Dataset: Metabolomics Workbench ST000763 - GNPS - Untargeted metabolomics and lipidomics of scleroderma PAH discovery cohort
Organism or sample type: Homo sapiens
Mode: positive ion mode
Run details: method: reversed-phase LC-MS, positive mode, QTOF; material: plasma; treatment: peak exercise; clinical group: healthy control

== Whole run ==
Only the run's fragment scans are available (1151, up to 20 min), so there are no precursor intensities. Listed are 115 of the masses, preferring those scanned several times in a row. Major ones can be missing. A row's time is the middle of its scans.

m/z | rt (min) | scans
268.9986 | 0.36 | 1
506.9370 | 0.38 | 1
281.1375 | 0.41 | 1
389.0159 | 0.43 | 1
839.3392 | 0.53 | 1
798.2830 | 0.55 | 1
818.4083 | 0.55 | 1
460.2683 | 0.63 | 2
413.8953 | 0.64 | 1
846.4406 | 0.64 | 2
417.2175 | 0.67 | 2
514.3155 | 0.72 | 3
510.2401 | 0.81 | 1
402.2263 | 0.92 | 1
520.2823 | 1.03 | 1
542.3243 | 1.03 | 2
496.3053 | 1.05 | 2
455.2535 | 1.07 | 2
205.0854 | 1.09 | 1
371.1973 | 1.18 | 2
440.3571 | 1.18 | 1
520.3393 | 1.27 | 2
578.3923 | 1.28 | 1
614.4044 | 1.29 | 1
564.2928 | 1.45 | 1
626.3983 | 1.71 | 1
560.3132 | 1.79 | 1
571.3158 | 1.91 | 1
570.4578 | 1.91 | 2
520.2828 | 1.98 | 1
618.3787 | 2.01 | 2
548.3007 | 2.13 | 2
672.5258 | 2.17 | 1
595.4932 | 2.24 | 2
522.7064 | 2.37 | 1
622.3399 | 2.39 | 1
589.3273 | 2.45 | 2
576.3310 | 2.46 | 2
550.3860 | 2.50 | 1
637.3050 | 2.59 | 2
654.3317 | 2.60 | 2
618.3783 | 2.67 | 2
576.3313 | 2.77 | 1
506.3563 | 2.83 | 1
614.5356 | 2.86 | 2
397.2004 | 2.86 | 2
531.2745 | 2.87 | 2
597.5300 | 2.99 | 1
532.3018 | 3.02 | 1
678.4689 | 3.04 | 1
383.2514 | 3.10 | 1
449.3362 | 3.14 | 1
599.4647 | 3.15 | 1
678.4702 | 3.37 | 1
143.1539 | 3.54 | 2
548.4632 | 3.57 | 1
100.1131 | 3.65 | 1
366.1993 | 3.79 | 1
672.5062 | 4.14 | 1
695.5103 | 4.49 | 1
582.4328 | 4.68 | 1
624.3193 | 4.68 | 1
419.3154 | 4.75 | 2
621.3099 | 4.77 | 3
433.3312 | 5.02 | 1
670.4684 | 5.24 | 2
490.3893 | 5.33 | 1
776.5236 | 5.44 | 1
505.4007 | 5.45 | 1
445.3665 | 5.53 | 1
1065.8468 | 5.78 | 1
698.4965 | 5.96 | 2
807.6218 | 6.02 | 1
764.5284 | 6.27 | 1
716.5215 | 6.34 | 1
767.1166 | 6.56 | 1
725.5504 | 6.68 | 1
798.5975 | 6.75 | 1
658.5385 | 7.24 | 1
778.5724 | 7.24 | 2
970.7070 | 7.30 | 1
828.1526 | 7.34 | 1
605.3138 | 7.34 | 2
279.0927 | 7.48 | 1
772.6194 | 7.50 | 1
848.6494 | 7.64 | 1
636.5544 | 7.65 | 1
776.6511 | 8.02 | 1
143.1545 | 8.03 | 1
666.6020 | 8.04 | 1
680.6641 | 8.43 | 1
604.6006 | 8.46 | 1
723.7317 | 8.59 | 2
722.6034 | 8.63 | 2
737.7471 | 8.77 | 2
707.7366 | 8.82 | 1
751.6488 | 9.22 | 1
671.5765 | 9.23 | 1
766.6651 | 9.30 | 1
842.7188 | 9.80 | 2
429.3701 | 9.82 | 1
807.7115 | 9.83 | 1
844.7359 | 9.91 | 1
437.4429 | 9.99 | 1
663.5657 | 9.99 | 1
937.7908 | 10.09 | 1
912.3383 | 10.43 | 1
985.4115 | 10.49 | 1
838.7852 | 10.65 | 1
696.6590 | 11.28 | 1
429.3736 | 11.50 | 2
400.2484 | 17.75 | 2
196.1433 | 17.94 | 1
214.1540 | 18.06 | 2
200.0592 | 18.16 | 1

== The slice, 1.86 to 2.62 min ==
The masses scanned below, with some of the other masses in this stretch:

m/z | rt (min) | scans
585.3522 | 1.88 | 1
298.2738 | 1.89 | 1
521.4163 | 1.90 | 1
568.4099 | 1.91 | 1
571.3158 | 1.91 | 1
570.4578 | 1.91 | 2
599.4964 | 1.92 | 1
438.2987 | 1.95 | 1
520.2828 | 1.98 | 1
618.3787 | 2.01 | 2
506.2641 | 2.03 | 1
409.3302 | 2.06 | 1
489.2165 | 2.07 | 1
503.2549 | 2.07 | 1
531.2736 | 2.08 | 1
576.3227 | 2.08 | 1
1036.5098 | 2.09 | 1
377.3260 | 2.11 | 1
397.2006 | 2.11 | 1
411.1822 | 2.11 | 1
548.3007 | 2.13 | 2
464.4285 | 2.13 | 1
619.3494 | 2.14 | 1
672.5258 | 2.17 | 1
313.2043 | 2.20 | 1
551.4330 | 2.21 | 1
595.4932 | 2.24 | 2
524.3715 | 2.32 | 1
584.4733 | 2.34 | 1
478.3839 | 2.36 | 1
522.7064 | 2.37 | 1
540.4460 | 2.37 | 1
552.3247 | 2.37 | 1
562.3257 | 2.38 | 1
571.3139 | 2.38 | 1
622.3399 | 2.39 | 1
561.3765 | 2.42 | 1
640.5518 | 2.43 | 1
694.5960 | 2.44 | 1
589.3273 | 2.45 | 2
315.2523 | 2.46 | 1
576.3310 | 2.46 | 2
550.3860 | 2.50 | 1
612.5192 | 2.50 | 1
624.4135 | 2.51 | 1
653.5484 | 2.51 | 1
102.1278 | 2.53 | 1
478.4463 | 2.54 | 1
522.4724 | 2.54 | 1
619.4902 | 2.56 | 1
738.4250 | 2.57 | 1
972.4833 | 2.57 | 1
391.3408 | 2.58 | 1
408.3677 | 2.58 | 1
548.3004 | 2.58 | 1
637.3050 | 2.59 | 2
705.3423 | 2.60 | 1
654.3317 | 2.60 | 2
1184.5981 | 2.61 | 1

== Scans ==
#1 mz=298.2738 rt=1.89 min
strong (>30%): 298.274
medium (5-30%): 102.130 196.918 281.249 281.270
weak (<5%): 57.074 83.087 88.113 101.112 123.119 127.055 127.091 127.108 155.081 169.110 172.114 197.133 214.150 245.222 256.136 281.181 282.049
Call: Ion formula C18H36NO2+; adduct and structure open.

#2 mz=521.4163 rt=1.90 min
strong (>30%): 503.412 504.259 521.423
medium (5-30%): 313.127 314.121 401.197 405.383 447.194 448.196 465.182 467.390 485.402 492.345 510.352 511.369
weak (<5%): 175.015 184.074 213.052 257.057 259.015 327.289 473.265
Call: Tentative composition C32H57O5+.

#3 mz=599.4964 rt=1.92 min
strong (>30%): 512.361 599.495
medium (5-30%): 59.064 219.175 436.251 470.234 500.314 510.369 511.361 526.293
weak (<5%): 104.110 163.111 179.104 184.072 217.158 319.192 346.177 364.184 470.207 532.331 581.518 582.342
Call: Tentative composition C34H67N2O6+. Another ion of the same compound would help confirm this.

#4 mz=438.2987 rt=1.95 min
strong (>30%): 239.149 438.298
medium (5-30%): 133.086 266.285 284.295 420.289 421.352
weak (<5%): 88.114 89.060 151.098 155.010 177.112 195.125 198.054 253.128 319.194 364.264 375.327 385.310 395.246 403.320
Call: Tentative composition C21H45NO6P+. Confidence 0.53.
Peak formulas, by exact mass:
  438.298 = C21H45NO6P+ (precursor)
  420.289 = C21H43NO5P+ loss of H2O
  364.264 = C18H39NO4P+ loss of C3H6O2
  284.295 = C18H38NO+ loss of C3H7O5P
  266.285 = C18H36N+ loss of C3H9O6P

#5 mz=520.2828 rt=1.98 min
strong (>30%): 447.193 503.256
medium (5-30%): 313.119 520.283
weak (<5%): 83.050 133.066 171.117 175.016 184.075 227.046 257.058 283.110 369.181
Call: Mass differences fit NH3 to 503.256. Tentative formulas, best first: C27H42N3O5S+, score 0.40; C30H38N3O5+, score 0.11; C28H43NO6P+, score 0.10. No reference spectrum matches.

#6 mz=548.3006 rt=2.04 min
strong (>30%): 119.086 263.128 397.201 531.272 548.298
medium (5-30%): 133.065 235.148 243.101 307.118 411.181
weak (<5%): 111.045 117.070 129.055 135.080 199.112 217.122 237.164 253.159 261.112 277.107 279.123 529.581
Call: Likely formula C33H38O6 ([M+NH4]+, ion C33H42NO6+). Confidence 0.89.
Peak formulas, by exact mass:
  548.298 = C33H42NO6+ (precursor)
  531.272 = C33H39O6+ loss of NH3
  411.181 = C24H27O6+ loss of C9H15N
  397.201 = C24H29O5+ loss of C9H13NO
  307.118 = C16H19O6+
  263.128 = C15H19O4+
  243.101 = C15H15O3+
  235.148 = C18H19+
  135.080 = C9H11O+
  133.065 = C9H9O+
  119.086 = C9H11+

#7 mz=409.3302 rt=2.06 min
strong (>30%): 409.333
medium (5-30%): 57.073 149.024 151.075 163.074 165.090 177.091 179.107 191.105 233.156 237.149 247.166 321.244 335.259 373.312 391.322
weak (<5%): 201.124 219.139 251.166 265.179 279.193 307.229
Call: Tentative composition C25H45O4+. This scan alone may not settle the call. Confidence 0.78.
Peak formulas, by exact mass:
  409.333 = C25H45O4+ (precursor)
  391.322 = C25H43O3+ loss of H2O
  373.312 = C25H41O2+ loss of 2 H2O
  335.259 = C21H35O3+ loss of C4H10O
  321.244 = C20H33O3+ loss of C5H12O
  307.229 = C19H31O3+ loss of C6H14O
  279.193 = C17H27O3+ loss of C8H18O
  265.179 = C16H25O3+ loss of C9H20O
  251.166 = C15H23O3+ loss of C10H22O
  237.149 = C14H21O3+ loss of C11H24O
  219.139 = C14H19O2+
  191.105 = C12H15O2+
  179.107 = C11H15O2+
  177.091 = C11H13O2+
  165.090 = C10H13O2+
  151.075 = C9H11O2+

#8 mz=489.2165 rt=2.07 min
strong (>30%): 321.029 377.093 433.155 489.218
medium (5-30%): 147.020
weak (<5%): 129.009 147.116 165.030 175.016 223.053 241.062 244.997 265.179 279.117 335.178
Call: Tentative composition C23H39O7P2+. Another ion of the same compound would help confirm this. Confidence 0.73.
Peak formulas, by exact mass:
  489.218 = C23H39O7P2+ (precursor)
  433.155 = C19H31O7P2+ loss of C4H8
  377.093 = C15H23O7P2+ loss of C8H16
  321.029 = C11H15O7P2+ loss of C12H24
  147.020 = C5H8O3P+

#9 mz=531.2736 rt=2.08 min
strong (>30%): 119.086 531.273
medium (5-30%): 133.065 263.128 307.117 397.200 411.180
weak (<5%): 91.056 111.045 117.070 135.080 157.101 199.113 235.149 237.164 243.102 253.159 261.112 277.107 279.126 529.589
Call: Elutes with scan 6, and together they fit one molecule, C33H38O6, as [M+NH4]+ there and [M+H]+ here. The ion is then C33H39O6+.
Peak formulas, by exact mass:
  531.273 = C33H39O6+ (precursor)
  411.180 = C24H27O6+ loss of C9H12
  397.200 = C24H29O5+ loss of C9H10O
  307.117 = C16H19O6+
  263.128 = C15H19O4+
  235.149 = C18H19+
  133.065 = C9H9O+
  119.086 = C9H11+

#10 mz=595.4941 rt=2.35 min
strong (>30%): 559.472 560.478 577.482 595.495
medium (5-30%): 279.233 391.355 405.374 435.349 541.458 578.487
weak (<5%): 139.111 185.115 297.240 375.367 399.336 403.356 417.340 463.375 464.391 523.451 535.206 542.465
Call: Likely formula C36H66O6 ([M+H]+, ion C36H67O6+). Confidence 0.87.
Peak formulas, by exact mass:
  595.495 = C36H67O6+ (precursor)
  577.482 = C36H65O5+ loss of H2O
  559.472 = C36H63O4+ loss of 2 H2O
  541.458 = C36H61O3+ loss of 3 H2O
  523.451 = C36H59O2+
  435.349 = C27H47O4+ loss of C9H20O2
  405.374 = C27H49O2+ loss of C9H18O4
  403.356 = C27H47O2+ loss of C9H20O4
  391.355 = C26H47O2+
  279.233 = C18H31O2+

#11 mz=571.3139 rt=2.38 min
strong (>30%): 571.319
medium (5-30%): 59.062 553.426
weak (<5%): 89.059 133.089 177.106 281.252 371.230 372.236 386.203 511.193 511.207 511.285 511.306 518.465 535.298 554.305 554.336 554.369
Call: Ion formula C28H53KO7P+; adduct and structure open. Another ion of the same compound would help confirm this.

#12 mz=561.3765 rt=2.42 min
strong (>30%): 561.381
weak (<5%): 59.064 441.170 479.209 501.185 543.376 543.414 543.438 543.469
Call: Tentative composition C28H58KO8+. Another ion of the same compound would help confirm this.

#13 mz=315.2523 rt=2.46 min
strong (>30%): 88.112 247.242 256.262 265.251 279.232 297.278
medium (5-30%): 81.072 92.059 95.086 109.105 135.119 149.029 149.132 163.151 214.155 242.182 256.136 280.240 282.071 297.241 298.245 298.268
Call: Tentative composition C18H35O4+.

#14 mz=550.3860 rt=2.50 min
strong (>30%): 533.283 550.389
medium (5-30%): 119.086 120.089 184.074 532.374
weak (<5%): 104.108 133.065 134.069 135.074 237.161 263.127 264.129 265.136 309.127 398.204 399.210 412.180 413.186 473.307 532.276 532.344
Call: Ion formula C28H57NO7P+; adduct and structure open.

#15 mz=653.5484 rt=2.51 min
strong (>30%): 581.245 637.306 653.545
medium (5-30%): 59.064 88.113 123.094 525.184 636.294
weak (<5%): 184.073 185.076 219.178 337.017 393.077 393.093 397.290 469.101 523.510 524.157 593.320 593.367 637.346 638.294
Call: Tentative composition C38H73N2O6+. Another ion of the same compound would help confirm this.

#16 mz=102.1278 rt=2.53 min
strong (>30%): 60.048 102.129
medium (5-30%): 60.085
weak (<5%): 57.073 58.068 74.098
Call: Tentative composition C6H16N+.

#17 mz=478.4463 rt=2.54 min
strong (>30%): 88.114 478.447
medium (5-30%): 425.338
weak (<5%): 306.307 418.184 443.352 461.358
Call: Fragments with one fitting formula: 88.114 C5H14N+. No confident formula. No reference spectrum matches.

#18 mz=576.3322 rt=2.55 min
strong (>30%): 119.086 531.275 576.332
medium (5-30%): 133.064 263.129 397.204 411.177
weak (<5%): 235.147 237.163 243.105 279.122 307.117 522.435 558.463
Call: Mass differences fit C2H7N to 531.275. Fragments with one fitting formula: 119.086 C9H11+. Tentative formulas, best first: C35H46NO6+, score 0.21. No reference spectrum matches.

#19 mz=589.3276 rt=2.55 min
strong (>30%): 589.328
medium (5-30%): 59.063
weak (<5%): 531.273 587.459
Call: Tentative composition C35H45N2O6+. Another ion of the same compound would help confirm this.

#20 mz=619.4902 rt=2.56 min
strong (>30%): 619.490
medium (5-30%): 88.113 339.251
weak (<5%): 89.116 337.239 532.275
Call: Tentative composition C36H68NaO6+. Another ion of the same compound would help confirm this.

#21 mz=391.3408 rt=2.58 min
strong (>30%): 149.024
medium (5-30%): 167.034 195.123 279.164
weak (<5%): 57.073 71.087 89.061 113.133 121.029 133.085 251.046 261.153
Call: Tentative composition C22H47O5+. This scan alone may not settle the call.

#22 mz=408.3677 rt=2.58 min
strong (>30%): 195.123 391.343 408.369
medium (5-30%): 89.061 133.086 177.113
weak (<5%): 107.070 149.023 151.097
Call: [M+NH4]+ of C22H46O5; a weak lead is 2-[2-[2-(2-tetradecoxyethoxy)ethoxy]ethoxy]ethanol, CCCCCCCCCCCCCCOCCOCCOCCOCCO or something close to it. Confidence 0.51. Class: Organooxygen compounds.
Peak formulas, by exact mass:
  408.369 = C22H50NO5+ (precursor)
  391.343 = C22H47O5+ loss of NH3
  195.123 = C8H19O5+
  151.097 = C6H15O4+

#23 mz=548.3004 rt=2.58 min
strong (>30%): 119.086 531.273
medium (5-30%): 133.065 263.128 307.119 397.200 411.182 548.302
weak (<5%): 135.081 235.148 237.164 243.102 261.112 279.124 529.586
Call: Likely formula C33H38O6 ([M+NH4]+, ion C33H42NO6+). Confidence 0.90.
Peak formulas, by exact mass:
  548.302 = C33H42NO6+ (precursor)
  531.273 = C33H39O6+ loss of NH3
  411.182 = C24H27O6+ loss of C9H15N
  397.200 = C24H29O5+ loss of C9H13NO
  307.119 = C16H19O6+
  263.128 = C15H19O4+
  133.065 = C9H9O+
  119.086 = C9H11+

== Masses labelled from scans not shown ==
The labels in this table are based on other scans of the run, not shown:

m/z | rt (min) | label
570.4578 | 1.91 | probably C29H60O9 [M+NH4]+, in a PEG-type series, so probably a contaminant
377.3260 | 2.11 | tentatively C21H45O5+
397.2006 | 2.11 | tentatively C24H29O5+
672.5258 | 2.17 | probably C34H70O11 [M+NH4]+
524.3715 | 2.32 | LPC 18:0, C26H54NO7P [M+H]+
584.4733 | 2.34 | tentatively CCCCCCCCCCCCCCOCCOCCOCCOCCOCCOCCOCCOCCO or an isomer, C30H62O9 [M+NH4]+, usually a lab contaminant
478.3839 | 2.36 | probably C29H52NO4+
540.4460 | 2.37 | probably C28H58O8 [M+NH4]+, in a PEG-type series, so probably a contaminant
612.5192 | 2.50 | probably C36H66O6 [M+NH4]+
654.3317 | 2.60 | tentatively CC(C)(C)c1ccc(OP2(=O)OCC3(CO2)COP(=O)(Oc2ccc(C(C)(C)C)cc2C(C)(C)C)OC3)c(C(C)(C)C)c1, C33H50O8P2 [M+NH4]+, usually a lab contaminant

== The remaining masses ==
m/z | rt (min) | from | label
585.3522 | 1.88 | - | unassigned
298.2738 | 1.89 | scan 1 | probably C18H36NO2+
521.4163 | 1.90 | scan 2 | tentatively C32H57O5+
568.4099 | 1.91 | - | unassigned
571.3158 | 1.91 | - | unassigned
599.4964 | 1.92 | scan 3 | tentatively C34H67N2O6+
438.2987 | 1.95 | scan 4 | tentatively C21H45NO6P+
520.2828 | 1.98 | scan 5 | unassigned
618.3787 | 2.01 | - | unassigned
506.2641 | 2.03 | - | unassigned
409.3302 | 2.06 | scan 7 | tentatively C25H45O4+
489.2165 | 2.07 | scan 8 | tentatively C23H39O7P2+
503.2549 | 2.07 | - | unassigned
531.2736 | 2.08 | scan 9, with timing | probably [M+H]+ of the molecule that gives 548.3007 (C33H38O6)
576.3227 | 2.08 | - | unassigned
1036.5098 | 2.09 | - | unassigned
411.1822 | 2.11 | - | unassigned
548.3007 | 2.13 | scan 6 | probably C33H38O6 [M+NH4]+
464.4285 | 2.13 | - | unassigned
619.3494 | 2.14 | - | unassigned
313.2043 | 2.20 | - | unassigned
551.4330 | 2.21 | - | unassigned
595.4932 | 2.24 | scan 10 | probably C36H66O6 [M+H]+
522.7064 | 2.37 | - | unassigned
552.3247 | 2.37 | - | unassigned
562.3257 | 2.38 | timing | probably [M+K]+ of the molecule that gives 524.3715 (LPC 18:0)
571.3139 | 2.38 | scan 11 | probably C28H53KO7P+
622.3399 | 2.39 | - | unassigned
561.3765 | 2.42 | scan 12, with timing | probably [M+K]+ of the molecule that gives 540.4460 (C28H58O8), in a PEG-type series, so probably a contaminant
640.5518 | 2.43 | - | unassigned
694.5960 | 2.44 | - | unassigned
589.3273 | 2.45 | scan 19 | tentatively C35H45N2O6+
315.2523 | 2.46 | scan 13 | tentatively C18H35O4+
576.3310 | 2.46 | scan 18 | unassigned
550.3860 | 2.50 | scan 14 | probably C28H57NO7P+
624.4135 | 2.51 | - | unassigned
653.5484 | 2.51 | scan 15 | tentatively C38H73N2O6+
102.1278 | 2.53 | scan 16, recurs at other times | tentatively C6H16N+ (perhaps background, or a peak's tail)
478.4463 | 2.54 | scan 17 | unassigned
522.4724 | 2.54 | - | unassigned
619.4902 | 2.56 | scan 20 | tentatively C36H68NaO6+
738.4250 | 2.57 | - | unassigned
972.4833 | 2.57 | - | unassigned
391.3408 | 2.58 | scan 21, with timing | probably [M+H]+ of the molecule that gives 408.3677 (C22H46O5), usually a lab contaminant
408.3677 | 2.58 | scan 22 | tentatively 2-[2-[2-(2-tetradecoxyethoxy)ethoxy]ethoxy]ethanol or an isomer, C22H46O5 [M+NH4]+, usually a lab contaminant
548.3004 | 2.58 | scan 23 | probably C33H38O6 [M+NH4]+
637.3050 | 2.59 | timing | probably [M+H]+ of the molecule that gives 654.3317 (C33H50O8P2), usually a lab contaminant
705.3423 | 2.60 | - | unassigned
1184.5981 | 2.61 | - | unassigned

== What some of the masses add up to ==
- At 2.13 min, 2 masses probably come from one molecule, C33H38O6: 548.3007 [M+NH4]+ and 531.2736 [M+H]+.
- At 2.32 min, 2 masses probably come from one molecule, LPC 18:0 (C26H54NO7P): 524.3715 [M+H]+ and 562.3257 [M+K]+.
- At 2.37 min, 2 masses probably come from one molecule, C28H58O8, in a PEG-type series, so probably a contaminant: 540.4460 [M+NH4]+ and 561.3765 [M+K]+.
- At 2.58 min, 2 masses probably come from one molecule, tentatively 2-[2-[2-(2-tetradecoxyethoxy)ethoxy]ethoxy]ethanol or an isomer (C22H46O5), usually a lab contaminant: 408.3677 [M+NH4]+ and 391.3408 [M+H]+.
- At 2.60 min, 2 masses probably come from one molecule, tentatively CC(C)(C)c1ccc(OP2(=O)OCC3(CO2)COP(=O)(Oc2ccc(C(C)(C)C)cc2C(C)(C)C)OC3)c(C(C)(C)C)c1 (C33H50O8P2), usually a lab contaminant: 654.3317 [M+NH4]+ and 637.3050 [M+H]+.